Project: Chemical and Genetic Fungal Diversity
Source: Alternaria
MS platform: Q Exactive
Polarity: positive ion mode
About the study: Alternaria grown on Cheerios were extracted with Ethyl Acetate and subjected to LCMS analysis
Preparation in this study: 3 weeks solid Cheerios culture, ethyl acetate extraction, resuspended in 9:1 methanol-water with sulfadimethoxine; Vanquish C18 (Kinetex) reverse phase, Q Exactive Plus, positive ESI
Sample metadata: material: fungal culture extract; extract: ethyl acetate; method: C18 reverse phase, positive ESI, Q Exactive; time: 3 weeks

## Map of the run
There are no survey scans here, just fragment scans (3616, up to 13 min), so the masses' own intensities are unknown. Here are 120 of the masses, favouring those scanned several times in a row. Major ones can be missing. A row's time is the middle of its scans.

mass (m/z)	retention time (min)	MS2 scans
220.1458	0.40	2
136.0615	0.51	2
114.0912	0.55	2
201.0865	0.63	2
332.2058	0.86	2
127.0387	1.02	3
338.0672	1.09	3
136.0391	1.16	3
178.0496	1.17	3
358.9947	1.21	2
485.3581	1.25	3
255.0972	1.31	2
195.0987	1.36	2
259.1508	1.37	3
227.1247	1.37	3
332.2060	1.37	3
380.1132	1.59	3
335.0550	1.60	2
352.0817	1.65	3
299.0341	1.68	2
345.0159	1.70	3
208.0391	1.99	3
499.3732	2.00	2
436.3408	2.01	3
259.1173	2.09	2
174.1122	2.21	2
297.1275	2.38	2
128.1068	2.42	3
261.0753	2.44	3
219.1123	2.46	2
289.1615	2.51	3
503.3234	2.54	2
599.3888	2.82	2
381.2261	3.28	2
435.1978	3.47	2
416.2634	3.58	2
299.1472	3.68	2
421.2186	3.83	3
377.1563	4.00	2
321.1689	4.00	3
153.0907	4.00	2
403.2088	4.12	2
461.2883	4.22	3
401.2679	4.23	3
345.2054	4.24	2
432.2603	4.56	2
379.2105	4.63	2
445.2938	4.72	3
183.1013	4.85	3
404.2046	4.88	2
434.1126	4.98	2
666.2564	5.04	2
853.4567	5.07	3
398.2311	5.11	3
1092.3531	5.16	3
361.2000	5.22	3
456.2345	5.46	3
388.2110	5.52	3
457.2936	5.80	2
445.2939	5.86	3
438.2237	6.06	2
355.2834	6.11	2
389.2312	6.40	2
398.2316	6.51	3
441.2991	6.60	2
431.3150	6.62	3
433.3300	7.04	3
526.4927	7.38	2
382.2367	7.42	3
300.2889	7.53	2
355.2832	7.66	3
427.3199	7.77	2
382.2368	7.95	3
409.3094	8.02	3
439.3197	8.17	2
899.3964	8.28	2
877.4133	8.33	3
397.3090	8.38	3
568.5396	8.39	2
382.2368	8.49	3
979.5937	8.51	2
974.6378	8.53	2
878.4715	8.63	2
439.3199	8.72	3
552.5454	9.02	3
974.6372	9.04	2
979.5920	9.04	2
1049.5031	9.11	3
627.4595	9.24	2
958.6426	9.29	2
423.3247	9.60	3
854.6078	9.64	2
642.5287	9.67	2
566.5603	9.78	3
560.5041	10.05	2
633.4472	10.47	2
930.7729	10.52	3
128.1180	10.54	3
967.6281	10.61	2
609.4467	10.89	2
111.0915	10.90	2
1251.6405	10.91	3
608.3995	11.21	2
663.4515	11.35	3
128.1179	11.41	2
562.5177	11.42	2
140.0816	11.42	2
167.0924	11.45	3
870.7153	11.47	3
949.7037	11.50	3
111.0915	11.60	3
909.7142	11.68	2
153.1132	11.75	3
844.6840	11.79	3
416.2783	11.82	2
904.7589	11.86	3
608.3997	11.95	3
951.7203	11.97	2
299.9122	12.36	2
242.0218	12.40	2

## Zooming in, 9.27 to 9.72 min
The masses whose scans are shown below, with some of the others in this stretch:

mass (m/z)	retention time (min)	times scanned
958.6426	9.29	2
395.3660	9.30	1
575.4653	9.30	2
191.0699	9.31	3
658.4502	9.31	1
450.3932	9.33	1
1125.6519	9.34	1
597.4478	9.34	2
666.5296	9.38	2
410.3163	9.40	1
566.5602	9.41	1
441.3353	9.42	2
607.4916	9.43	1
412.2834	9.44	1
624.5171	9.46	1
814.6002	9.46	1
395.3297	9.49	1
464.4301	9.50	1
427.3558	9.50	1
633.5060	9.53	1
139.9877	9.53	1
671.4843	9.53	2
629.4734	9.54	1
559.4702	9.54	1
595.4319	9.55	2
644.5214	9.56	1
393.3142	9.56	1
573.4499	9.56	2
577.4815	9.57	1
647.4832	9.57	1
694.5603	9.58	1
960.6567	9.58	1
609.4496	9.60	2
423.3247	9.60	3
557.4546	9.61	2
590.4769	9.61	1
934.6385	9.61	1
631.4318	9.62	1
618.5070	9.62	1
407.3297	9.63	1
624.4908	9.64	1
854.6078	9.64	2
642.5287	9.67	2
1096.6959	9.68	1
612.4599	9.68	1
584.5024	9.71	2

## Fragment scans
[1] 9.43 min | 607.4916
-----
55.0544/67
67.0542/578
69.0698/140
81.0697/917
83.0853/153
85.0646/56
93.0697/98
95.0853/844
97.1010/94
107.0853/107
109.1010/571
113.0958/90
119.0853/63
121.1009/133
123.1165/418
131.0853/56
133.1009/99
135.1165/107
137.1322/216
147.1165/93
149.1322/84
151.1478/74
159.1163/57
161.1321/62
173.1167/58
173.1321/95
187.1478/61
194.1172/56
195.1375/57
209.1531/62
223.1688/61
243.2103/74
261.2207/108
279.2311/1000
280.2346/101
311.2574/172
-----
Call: Ion formula probably C37H67O6+.
Peak formulas, by exact mass:
- 55.0544 = C4H7+
- 67.0542 = C5H7+
- 69.0698 = C5H9+
- 81.0697 = C6H9+
- 83.0853 = C6H11+
- 85.0646 = C5H9O+
- 93.0697 = C7H9+
- 95.0853 = C7H11+
- 97.1010 = C7H13+
- 107.0853 = C8H11+
- 109.1010 = C8H13+
- 113.0958 = C7H13O+
- 119.0853 = C9H11+
- 123.1165 = C9H15+
- 131.0853 = C10H11+
- 133.1009 = C10H13+
- 135.1165 = C10H15+
- 137.1322 = C10H17+
- 147.1165 = C11H15+
- 149.1322 = C11H17+
- 151.1478 = C11H19+
- 159.1163 = C12H15+
- 161.1321 = C12H17+
- 173.1167 = C9H17O3+
- 173.1321 = C13H17+
- 187.1478 = C14H19+
- 195.1375 = C12H19O2+
- 209.1531 = C13H21O2+
- 223.1688 = C14H23O2+
- 243.2103 = C18H27+
- 261.2207 = C18H29O+
- 279.2311 = C18H31O2+
- 311.2574 = C19H35O3+

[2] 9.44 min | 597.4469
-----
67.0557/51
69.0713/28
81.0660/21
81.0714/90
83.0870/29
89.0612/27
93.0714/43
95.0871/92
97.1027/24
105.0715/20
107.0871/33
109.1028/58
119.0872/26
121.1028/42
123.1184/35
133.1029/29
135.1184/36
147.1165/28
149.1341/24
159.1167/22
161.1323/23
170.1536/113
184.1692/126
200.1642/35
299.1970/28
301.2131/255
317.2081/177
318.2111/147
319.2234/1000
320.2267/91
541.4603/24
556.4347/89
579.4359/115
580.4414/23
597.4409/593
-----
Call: Mass differences fit H2O to 579.4359. Fragments with one fitting formula: 170.1536 C10H20NO+.

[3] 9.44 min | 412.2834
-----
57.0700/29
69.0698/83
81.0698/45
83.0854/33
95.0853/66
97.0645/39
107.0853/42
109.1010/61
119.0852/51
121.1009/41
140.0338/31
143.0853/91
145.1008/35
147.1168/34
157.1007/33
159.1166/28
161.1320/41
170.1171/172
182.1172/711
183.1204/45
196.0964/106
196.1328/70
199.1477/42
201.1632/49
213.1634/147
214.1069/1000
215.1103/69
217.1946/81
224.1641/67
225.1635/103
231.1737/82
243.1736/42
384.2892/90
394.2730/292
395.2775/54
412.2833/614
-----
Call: Ion formula C26H38NO3+; adduct and structure open. Likely class: Prenol lipids.
Peak formulas, by exact mass:
- 69.0698 = C5H9+
- 81.0698 = C6H9+
- 95.0853 = C7H11+
- 107.0853 = C8H11+
- 109.1010 = C8H13+
- 119.0852 = C9H11+
- 143.0853 = C11H11+
- 161.1320 = C12H17+
- 170.1171 = C9H16NO2+
- 182.1172 = C10H16NO2+
- 196.0964 = C10H14NO3+
- 196.1328 = C11H18NO2+
- 199.1477 = C15H19+
- 201.1632 = C15H21+
- 213.1634 = C16H21+
- 217.1946 = C16H25+
- 224.1641 = C13H22NO2+
- 225.1635 = C17H21+
- 231.1737 = C16H23O+
- 243.1736 = C17H23O+
- 384.2892 = C25H38NO2+
- 394.2730 = C26H36NO2+
- 412.2833 = C26H38NO3+ (precursor)

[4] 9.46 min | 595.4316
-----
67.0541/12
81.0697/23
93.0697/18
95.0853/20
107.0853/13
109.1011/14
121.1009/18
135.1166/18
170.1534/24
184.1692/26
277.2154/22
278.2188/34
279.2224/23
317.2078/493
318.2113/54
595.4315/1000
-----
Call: Ion C36H60NaO5+, likely [M+Na]+ of C36H60O5; structure open.
Peak formulas, by exact mass:
- 81.0697 = C6H9+
- 95.0853 = C7H11+
- 277.2154 = C18H29O2+
- 317.2078 = C18H30NaO3+
- 595.4315 = C36H60NaO5+ (precursor)

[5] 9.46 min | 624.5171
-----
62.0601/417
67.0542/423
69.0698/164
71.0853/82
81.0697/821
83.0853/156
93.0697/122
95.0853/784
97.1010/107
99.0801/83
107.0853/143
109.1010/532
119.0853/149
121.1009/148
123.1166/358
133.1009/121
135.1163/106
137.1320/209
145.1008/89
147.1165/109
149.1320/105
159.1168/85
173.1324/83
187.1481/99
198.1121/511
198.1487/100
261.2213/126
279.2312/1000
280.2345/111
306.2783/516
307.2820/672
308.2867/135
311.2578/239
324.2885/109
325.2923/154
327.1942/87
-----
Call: Fragments with one fitting formula: 173.1324 C13H17+, 159.1168 C12H15+, 149.1320 C11H17+, 147.1165 C11H15+, 145.1008 C11H13+, 137.1320 C10H17+, 135.1163 C10H15+, 133.1009 C10H13+, 123.1166 C9H15+, 119.0853 C9H11+, 109.1010 C8H13+, 107.0853 C8H11+, 99.0801 C6H11O+, 97.1010 C7H13+, 95.0853 C7H11+, 93.0697 C7H9+, 83.0853 C6H11+, 81.0697 C6H9+, 71.0853 C5H11+, 69.0698 C5H9+, 67.0542 C5H7+, 62.0601 C2H8NO+. Formula candidates: C37H70NO6+, score 0.37.

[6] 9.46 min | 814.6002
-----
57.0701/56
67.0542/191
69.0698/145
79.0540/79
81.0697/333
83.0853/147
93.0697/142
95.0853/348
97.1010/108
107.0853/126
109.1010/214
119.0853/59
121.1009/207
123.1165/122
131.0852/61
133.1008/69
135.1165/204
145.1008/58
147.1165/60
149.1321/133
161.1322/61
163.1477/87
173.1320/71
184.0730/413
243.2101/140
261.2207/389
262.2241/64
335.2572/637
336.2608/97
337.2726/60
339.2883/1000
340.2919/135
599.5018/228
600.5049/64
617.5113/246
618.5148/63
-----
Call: Fragments with one fitting formula: 173.1320 C13H17+, 163.1477 C12H19+, 161.1322 C12H17+, 149.1321 C11H17+, 147.1165 C11H15+, 145.1008 C11H13+, 135.1165 C10H15+, 133.1008 C10H13+, 131.0852 C10H11+, 123.1165 C9H15+, 119.0853 C9H11+, 109.1010 C8H13+, 107.0853 C8H11+, 97.1010 C7H13+, 95.0853 C7H11+, 93.0697 C7H9+, 83.0853 C6H11+, 81.0697 C6H9+, 79.0540 C6H7+, 69.0698 C5H9+, 67.0542 C5H7+, 57.0701 C4H9+.

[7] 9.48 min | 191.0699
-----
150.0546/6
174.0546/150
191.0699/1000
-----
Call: Reads as calcium adduct ion (CaC5H15N2O3+). This scan alone may not settle the call.

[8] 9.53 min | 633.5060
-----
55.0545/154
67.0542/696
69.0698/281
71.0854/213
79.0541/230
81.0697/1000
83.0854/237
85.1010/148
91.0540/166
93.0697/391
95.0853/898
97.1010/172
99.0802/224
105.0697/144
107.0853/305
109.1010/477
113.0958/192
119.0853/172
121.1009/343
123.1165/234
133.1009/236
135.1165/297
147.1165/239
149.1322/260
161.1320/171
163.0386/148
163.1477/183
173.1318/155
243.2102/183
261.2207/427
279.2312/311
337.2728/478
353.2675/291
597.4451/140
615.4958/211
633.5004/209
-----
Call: Ion formula probably C39H69O6+.
Peak formulas, by exact mass:
- 55.0545 = C4H7+
- 67.0542 = C5H7+
- 69.0698 = C5H9+
- 71.0854 = C5H11+
- 79.0541 = C6H7+
- 81.0697 = C6H9+
- 83.0854 = C6H11+
- 85.1010 = C6H13+
- 91.0540 = C7H7+
- 93.0697 = C7H9+
- 95.0853 = C7H11+
- 97.1010 = C7H13+
- 99.0802 = C6H11O+
- 105.0697 = C8H9+
- 107.0853 = C8H11+
- 109.1010 = C8H13+
- 113.0958 = C7H13O+
- 119.0853 = C9H11+
- 123.1165 = C9H15+
- 133.1009 = C10H13+
- 135.1165 = C10H15+
- 147.1165 = C11H15+
- 149.1322 = C11H17+
- 161.1320 = C12H17+
- 163.0386 = C9H7O3+
- 163.1477 = C12H19+
- 173.1318 = C13H17+
- 243.2102 = C18H27+
- 261.2207 = C18H29O+
- 279.2312 = C18H31O2+
- 337.2728 = C21H37O3+
- 353.2675 = C21H37O4+
- 615.4958 = C39H67O5+
- 633.5004 = C39H69O6+ (precursor)

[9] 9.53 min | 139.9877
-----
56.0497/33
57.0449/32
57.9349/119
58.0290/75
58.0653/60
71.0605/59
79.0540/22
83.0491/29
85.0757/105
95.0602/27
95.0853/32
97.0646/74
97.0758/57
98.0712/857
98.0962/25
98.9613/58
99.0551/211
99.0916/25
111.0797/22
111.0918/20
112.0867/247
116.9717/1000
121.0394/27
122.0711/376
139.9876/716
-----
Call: Not annotated.

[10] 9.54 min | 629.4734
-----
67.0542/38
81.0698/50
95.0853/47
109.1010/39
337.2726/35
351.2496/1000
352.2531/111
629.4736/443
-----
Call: Ion formula probably C37H66NaO6+.
Peak formulas, by exact mass:
- 81.0698 = C6H9+
- 95.0853 = C7H11+
- 351.2496 = C19H36NaO4+
- 629.4736 = C37H66NaO6+ (precursor)

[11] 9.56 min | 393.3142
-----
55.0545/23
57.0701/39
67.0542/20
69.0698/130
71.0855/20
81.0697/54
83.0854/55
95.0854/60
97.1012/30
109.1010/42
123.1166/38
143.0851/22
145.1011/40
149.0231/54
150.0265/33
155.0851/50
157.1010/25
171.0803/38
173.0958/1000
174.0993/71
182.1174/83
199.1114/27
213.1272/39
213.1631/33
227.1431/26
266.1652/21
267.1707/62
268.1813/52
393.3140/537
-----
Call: Ion C28H41O+, likely [M+H]+ of C28H40O; structure open.
Peak formulas, by exact mass:
- 69.0698 = C5H9+
- 81.0697 = C6H9+
- 83.0854 = C6H11+
- 95.0854 = C7H11+
- 109.1010 = C8H13+
- 145.1011 = C11H13+
- 155.0851 = C12H11+
- 173.0958 = C12H13O+
- 393.3140 = C28H41O+ (precursor)

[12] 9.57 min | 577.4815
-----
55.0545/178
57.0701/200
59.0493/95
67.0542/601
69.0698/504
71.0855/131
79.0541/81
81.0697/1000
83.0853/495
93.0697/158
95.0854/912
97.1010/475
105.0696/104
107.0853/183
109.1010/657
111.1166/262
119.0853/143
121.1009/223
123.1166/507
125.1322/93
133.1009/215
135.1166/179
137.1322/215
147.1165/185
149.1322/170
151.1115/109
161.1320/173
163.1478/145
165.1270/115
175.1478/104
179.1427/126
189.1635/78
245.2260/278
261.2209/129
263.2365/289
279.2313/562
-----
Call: Ion formula probably C36H65O5+. Likely class: Glycerolipids. This scan alone may not settle the call.
Peak formulas, by exact mass:
- 55.0545 = C4H7+
- 57.0701 = C4H9+
- 59.0493 = C3H7O+
- 67.0542 = C5H7+
- 69.0698 = C5H9+
- 71.0855 = C5H11+
- 79.0541 = C6H7+
- 81.0697 = C6H9+
- 83.0853 = C6H11+
- 93.0697 = C7H9+
- 95.0854 = C7H11+
- 97.1010 = C7H13+
- 105.0696 = C8H9+
- 107.0853 = C8H11+
- 109.1010 = C8H13+
- 111.1166 = C8H15+
- 119.0853 = C9H11+
- 123.1166 = C9H15+
- 125.1322 = C9H17+
- 133.1009 = C10H13+
- 135.1166 = C10H15+
- 137.1322 = C10H17+
- 147.1165 = C11H15+
- 149.1322 = C11H17+
- 151.1115 = C10H15O+
- 161.1320 = C12H17+
- 163.1478 = C12H19+
- 165.1270 = C11H17O+
- 175.1478 = C13H19+
- 179.1427 = C12H19O+
- 189.1635 = C14H21+
- 245.2260 = C18H29+
- 261.2209 = C18H29O+
- 263.2365 = C18H31O+
- 279.2313 = C18H31O2+

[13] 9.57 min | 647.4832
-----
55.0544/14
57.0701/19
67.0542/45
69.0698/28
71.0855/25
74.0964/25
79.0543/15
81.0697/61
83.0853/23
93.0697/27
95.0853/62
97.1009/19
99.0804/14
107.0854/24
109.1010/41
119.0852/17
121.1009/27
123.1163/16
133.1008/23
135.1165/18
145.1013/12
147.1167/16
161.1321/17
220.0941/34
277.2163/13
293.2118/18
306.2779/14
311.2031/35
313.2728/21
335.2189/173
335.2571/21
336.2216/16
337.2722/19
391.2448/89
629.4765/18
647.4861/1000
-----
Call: Ion C37H68NaO7+, likely [M+Na]+ of C37H68O7; structure open. Another ion of the same compound would help confirm this.
Peak formulas, by exact mass:
- 55.0544 = C4H7+
- 57.0701 = C4H9+
- 67.0542 = C5H7+
- 69.0698 = C5H9+
- 71.0855 = C5H11+
- 79.0543 = C6H7+
- 81.0697 = C6H9+
- 83.0853 = C6H11+
- 93.0697 = C7H9+
- 95.0853 = C7H11+
- 97.1009 = C7H13+
- 99.0804 = C6H11O+
- 107.0854 = C8H11+
- 109.1010 = C8H13+
- 119.0852 = C9H11+
- 123.1163 = C9H15+
- 133.1008 = C10H13+
- 135.1165 = C10H15+
- 145.1013 = C11H13+
- 147.1167 = C11H15+
- 161.1321 = C12H17+
- 277.2163 = C18H29O2+
- 313.2728 = C19H37O3+
- 335.2189 = C18H32NaO4+
- 335.2571 = C21H35O3+
- 337.2722 = C21H37O3+
- 391.2448 = C21H36NaO5+
- 647.4861 = C37H68NaO7+ (precursor)

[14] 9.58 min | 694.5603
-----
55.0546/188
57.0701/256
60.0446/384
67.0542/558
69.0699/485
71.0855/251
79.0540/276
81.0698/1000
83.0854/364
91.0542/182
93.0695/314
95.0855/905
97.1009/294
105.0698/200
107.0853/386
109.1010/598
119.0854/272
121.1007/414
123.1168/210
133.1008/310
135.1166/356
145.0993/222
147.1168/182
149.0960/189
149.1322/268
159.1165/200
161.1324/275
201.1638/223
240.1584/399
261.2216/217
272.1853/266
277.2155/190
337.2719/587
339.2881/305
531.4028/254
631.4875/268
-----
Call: Formula candidates: C41H76NO7+, score 0.85. Top candidate: [M+H]+ of C41H75NO7. If C41H76NO7+: fragment formulas: 339.2881 C21H39O3+, 337.2719 C21H37O3+, 277.2155 C18H29O2+, 272.1853 C14H26NO4+, 261.2216 C18H29O+, 240.1584 C13H22NO3+, 201.1638 C15H21+, 161.1324 C12H17+, 159.1165 C12H15+, 149.1322 C11H17+, 149.0960 C10H13O+, 147.1168 C11H15+, 135.1166 C10H15+, 133.1008 C10H13+, 123.1168 C9H15+, 119.0854 C9H11+, 109.1010 C8H13+, 107.0853 C8H11+, 105.0698 C8H9+, 97.1009 C7H13+, 95.0855 C7H11+, 93.0695 C7H9+, 91.0542 C7H7+, 83.0854 C6H11+, 81.0698 C6H9+, 79.0540 C6H7+, 71.0855 C5H11+, 69.0699 C5H9+, 67.0542 C5H7+, 60.0446 C2H6NO+, 57.0701 C4H9+, 55.0546 C4H7+.

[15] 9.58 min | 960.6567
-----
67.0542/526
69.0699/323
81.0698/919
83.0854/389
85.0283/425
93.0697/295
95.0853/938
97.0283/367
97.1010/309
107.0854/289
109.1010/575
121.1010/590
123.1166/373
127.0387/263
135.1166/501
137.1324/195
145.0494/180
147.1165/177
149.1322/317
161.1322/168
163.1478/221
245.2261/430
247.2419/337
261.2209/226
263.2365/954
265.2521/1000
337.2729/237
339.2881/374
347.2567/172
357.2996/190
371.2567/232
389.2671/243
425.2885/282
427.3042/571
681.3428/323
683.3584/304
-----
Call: Ion formula probably C51H94NO15+.
Peak formulas, by exact mass:
- 67.0542 = C5H7+
- 69.0699 = C5H9+
- 81.0698 = C6H9+
- 83.0854 = C6H11+
- 85.0283 = C4H5O2+
- 93.0697 = C7H9+
- 95.0853 = C7H11+
- 97.0283 = C5H5O2+
- 97.1010 = C7H13+
- 107.0854 = C8H11+
- 109.1010 = C8H13+
- 123.1166 = C9H15+
- 127.0387 = C6H7O3+
- 135.1166 = C10H15+
- 137.1324 = C10H17+
- 145.0494 = C6H9O4+
- 147.1165 = C11H15+
- 149.1322 = C11H17+
- 161.1322 = C12H17+
- 163.1478 = C12H19+
- 245.2261 = C18H29+
- 247.2419 = C18H31+
- 261.2209 = C18H29O+
- 263.2365 = C18H31O+
- 265.2521 = C18H33O+
- 337.2729 = C21H37O3+
- 339.2881 = C21H39O3+
- 347.2567 = C22H35O3+
- 357.2996 = C21H41O4+
- 371.2567 = C24H35O3+
- 389.2671 = C24H37O4+
- 425.2885 = C24H41O6+
- 427.3042 = C24H43O6+

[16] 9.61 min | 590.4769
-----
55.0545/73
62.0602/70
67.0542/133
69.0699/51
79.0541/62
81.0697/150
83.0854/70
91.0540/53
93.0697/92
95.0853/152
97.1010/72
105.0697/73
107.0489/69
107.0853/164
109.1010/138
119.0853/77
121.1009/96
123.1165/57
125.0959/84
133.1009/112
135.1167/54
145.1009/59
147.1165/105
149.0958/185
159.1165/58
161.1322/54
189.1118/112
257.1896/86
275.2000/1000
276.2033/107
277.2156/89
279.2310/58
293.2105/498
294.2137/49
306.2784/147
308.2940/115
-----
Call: Appears at about the same time as scan 4, and together they fit one molecule, C36H60O5, as [M+Na]+ there and [M+NH4]+ here. So this ion is probably C36H64NO5+.
Peak formulas, by exact mass:
- 55.0545 = C4H7+
- 67.0542 = C5H7+
- 69.0699 = C5H9+
- 79.0541 = C6H7+
- 81.0697 = C6H9+
- 83.0854 = C6H11+
- 91.0540 = C7H7+
- 93.0697 = C7H9+
- 95.0853 = C7H11+
- 97.1010 = C7H13+
- 105.0697 = C8H9+
- 107.0489 = C7H7O+
- 107.0853 = C8H11+
- 109.1010 = C8H13+
- 119.0853 = C9H11+
- 123.1165 = C9H15+
- 125.0959 = C8H13O+
- 133.1009 = C10H13+
- 135.1167 = C10H15+
- 145.1009 = C11H13+
- 147.1165 = C11H15+
- 149.0958 = C10H13O+
- 159.1165 = C12H15+
- 161.1322 = C12H17+
- 189.1118 = C9H17O4+
- 257.1896 = C18H25O+
- 275.2000 = C18H27O2+
- 277.2156 = C18H29O2+
- 279.2310 = C18H31O2+
- 293.2105 = C18H29O3+
- 306.2784 = C20H36NO+
- 308.2940 = C20H38NO+

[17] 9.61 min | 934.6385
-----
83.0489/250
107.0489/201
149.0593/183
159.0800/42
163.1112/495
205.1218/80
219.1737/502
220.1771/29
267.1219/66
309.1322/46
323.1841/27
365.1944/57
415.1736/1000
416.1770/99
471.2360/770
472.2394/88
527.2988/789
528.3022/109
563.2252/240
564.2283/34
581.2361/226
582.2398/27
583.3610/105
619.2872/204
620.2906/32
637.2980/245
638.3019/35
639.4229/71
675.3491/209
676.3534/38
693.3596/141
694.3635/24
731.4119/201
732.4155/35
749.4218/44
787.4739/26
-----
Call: [M+NH4]+ of C56H84O10, probably CC(C)(C)c1cc(CCC(=O)OCC(CO)(COC(=O)CCc2cc(C(C)(C)C)c(O)c(C(C)(C)C)c2)COC(=O)CCc2cc(C(C)(C)C)c(O)c(C(C)(C)C)c2)cc(C(C)(C)C)c1O.
Peak formulas, by exact mass:
- 83.0489 = C5H7O+
- 107.0489 = C7H7O+ hydroxybenzyl
- 149.0593 = C9H9O2+
- 159.0800 = C11H11O+
- 163.1112 = C11H15O+
- 205.1218 = C13H17O2+
- 219.1737 = C15H23O+ from *Cc1cc(C(C)(C)C)c(O)c(C(C)(C)C)c1
- 267.1219 = C14H19O5+
- 309.1322 = C16H21O6+
- 365.1944 = C20H29O6+
- 415.1736 = C23H27O7+
- 471.2360 = C27H35O7+
- 527.2988 = C31H43O7+
- 581.2361 = C32H37O10+
- 583.3610 = C35H51O7+
- 637.2980 = C36H45O10+
- 639.4229 = C39H59O7+
- 693.3596 = C40H53O10+
- 749.4218 = C44H61O10+
Possible structures for C56H84O10 [M+NH4]+ (probability):
- CC(C)(C)c1cc(CCC(=O)OCC(CO)(COC(=O)CCc2cc(C(C)(C)C)c(O)c(C(C)(C)C)c2)COC(=O)CCc2cc(C(C)(C)C)c(O)c(C(C)(C)C)c2)cc(C(C)(C)C)c1O: 0.75
- not listed: 0.25

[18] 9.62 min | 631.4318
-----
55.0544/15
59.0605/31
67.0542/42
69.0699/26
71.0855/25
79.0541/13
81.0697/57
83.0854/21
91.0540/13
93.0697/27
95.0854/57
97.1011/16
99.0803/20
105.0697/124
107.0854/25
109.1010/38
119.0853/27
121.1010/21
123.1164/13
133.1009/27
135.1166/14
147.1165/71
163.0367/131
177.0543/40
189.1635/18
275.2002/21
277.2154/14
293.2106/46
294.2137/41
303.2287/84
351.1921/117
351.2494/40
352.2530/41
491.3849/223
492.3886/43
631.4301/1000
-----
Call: Ion C39H60NaO5+, likely [M+Na]+ of C39H60O5; structure open.
Peak formulas, by exact mass:
- 55.0544 = C4H7+
- 67.0542 = C5H7+
- 69.0699 = C5H9+
- 71.0855 = C5H11+
- 79.0541 = C6H7+
- 81.0697 = C6H9+
- 83.0854 = C6H11+
- 91.0540 = C7H7+
- 93.0697 = C7H9+
- 95.0854 = C7H11+
- 97.1011 = C7H13+
- 99.0803 = C6H11O+
- 105.0697 = C8H9+
- 107.0854 = C8H11+
- 109.1010 = C8H13+
- 119.0853 = C9H11+
- 123.1164 = C9H15+
- 133.1009 = C10H13+
- 135.1166 = C10H15+
- 147.1165 = C11H15+
- 163.0367 = C7H8NaO3+
- 177.0543 = C10H9O3+
- 189.1635 = C14H21+
- 275.2002 = C18H27O2+
- 277.2154 = C18H29O2+
- 293.2106 = C18H29O3+
- 303.2287 = C18H32NaO2+
- 351.1921 = C21H28NaO3+
- 351.2494 = C19H36NaO4+
- 491.3849 = C32H52NaO2+
- 631.4301 = C39H60NaO5+ (precursor)

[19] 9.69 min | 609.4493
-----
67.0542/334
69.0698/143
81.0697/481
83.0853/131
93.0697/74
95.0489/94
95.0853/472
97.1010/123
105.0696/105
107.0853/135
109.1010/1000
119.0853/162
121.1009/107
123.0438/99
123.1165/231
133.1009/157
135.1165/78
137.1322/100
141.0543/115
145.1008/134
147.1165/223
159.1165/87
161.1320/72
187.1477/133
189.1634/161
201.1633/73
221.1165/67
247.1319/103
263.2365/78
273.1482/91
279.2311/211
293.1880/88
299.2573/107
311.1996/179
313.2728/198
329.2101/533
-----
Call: Comes out with scan 18, and the two masses fit one molecule, C39H60O5, as [M+Na]+ there and [M+H]+ here. The ion is then C39H61O5+.
Peak formulas, by exact mass:
- 67.0542 = C5H7+
- 69.0698 = C5H9+
- 81.0697 = C6H9+
- 83.0853 = C6H11+
- 93.0697 = C7H9+
- 95.0489 = C6H7O+
- 95.0853 = C7H11+
- 97.1010 = C7H13+
- 105.0696 = C8H9+
- 107.0853 = C8H11+
- 109.1010 = C8H13+
- 119.0853 = C9H11+
- 123.0438 = C7H7O2+
- 123.1165 = C9H15+
- 133.1009 = C10H13+
- 135.1165 = C10H15+
- 137.1322 = C10H17+
- 141.0543 = C7H9O3+
- 145.1008 = C11H13+
- 147.1165 = C11H15+
- 159.1165 = C12H15+
- 161.1320 = C12H17+
- 187.1477 = C14H19+
- 189.1634 = C14H21+
- 201.1633 = C15H21+
- 221.1165 = C13H17O3+
- 247.1319 = C15H19O3+
- 263.2365 = C18H31O+
- 273.1482 = C17H21O3+
- 279.2311 = C18H31O2+
- 299.2573 = C18H35O3+
- 311.1996 = C21H27O2+
- 313.2728 = C19H37O3+
- 329.2101 = C21H29O3+

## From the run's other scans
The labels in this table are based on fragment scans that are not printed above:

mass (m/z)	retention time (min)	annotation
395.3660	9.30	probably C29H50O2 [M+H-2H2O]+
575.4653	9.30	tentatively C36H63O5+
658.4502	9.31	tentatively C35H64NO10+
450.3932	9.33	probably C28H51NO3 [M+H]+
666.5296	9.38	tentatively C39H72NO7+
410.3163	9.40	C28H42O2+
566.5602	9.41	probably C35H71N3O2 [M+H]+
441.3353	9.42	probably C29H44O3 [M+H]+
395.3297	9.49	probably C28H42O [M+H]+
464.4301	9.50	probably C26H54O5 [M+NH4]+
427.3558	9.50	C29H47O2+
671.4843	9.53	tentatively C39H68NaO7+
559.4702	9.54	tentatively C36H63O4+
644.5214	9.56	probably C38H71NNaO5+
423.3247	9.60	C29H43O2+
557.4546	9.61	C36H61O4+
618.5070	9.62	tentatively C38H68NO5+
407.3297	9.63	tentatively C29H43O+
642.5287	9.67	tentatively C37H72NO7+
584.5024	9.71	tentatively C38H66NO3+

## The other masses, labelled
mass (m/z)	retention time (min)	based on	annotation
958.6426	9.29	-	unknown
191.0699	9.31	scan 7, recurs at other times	probably a calcium adduct ion (perhaps background, or a peak's tail)
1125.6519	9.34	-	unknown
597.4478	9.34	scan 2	unknown
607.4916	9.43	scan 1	tentatively C37H67O6+
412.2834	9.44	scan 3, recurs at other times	C26H38NO3+ (perhaps background, or a peak's tail)
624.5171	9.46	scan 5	unknown
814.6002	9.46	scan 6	unknown
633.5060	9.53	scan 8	tentatively C39H69O6+
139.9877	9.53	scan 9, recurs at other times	unknown (perhaps background, or a peak's tail)
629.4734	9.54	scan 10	tentatively C37H66NaO6+
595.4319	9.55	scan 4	probably C36H60O5 [M+Na]+
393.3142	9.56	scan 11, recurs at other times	probably C28H40O [M+H]+ (perhaps background, or a peak's tail)
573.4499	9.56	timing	probably [M+H]+ of the molecule that gives 595.4319 (C36H60O5)
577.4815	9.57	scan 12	tentatively C36H65O5+
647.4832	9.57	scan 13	probably C37H68O7 [M+Na]+
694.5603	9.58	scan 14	unknown
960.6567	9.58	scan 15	tentatively C51H94NO15+
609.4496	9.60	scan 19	probably C39H60O5 [M+H]+
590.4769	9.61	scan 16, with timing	probably [M+NH4]+ of the molecule that gives 595.4319 (C36H60O5)
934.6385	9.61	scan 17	likely CC(C)(C)c1cc(CCC(=O)OCC(CO)(COC(=O)CCc2cc(C(C)(C)C)c(O)c(C(C)(C)C)c2)COC(=O)CCc2cc(C(C)(C)C)c(O)c(C(C)(C)C)c2)cc(C(C)(C)C)c1O, C56H84O10 [M+NH4]+, usually a lab contaminant
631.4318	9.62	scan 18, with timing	probably [M+Na]+ of the molecule that gives 609.4496 (C39H60O5)
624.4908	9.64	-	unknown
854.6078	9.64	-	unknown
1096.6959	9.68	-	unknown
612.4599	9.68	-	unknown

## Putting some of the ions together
- At 9.55 min, 3 masses probably come from one molecule, C36H60O5: 595.4319 [M+Na]+, 573.4499 [M+H]+ and 590.4769 [M+NH4]+.
- At 9.60 min, 2 masses probably come from one molecule, C39H60O5: 609.4496 [M+H]+ and 631.4318 [M+Na]+.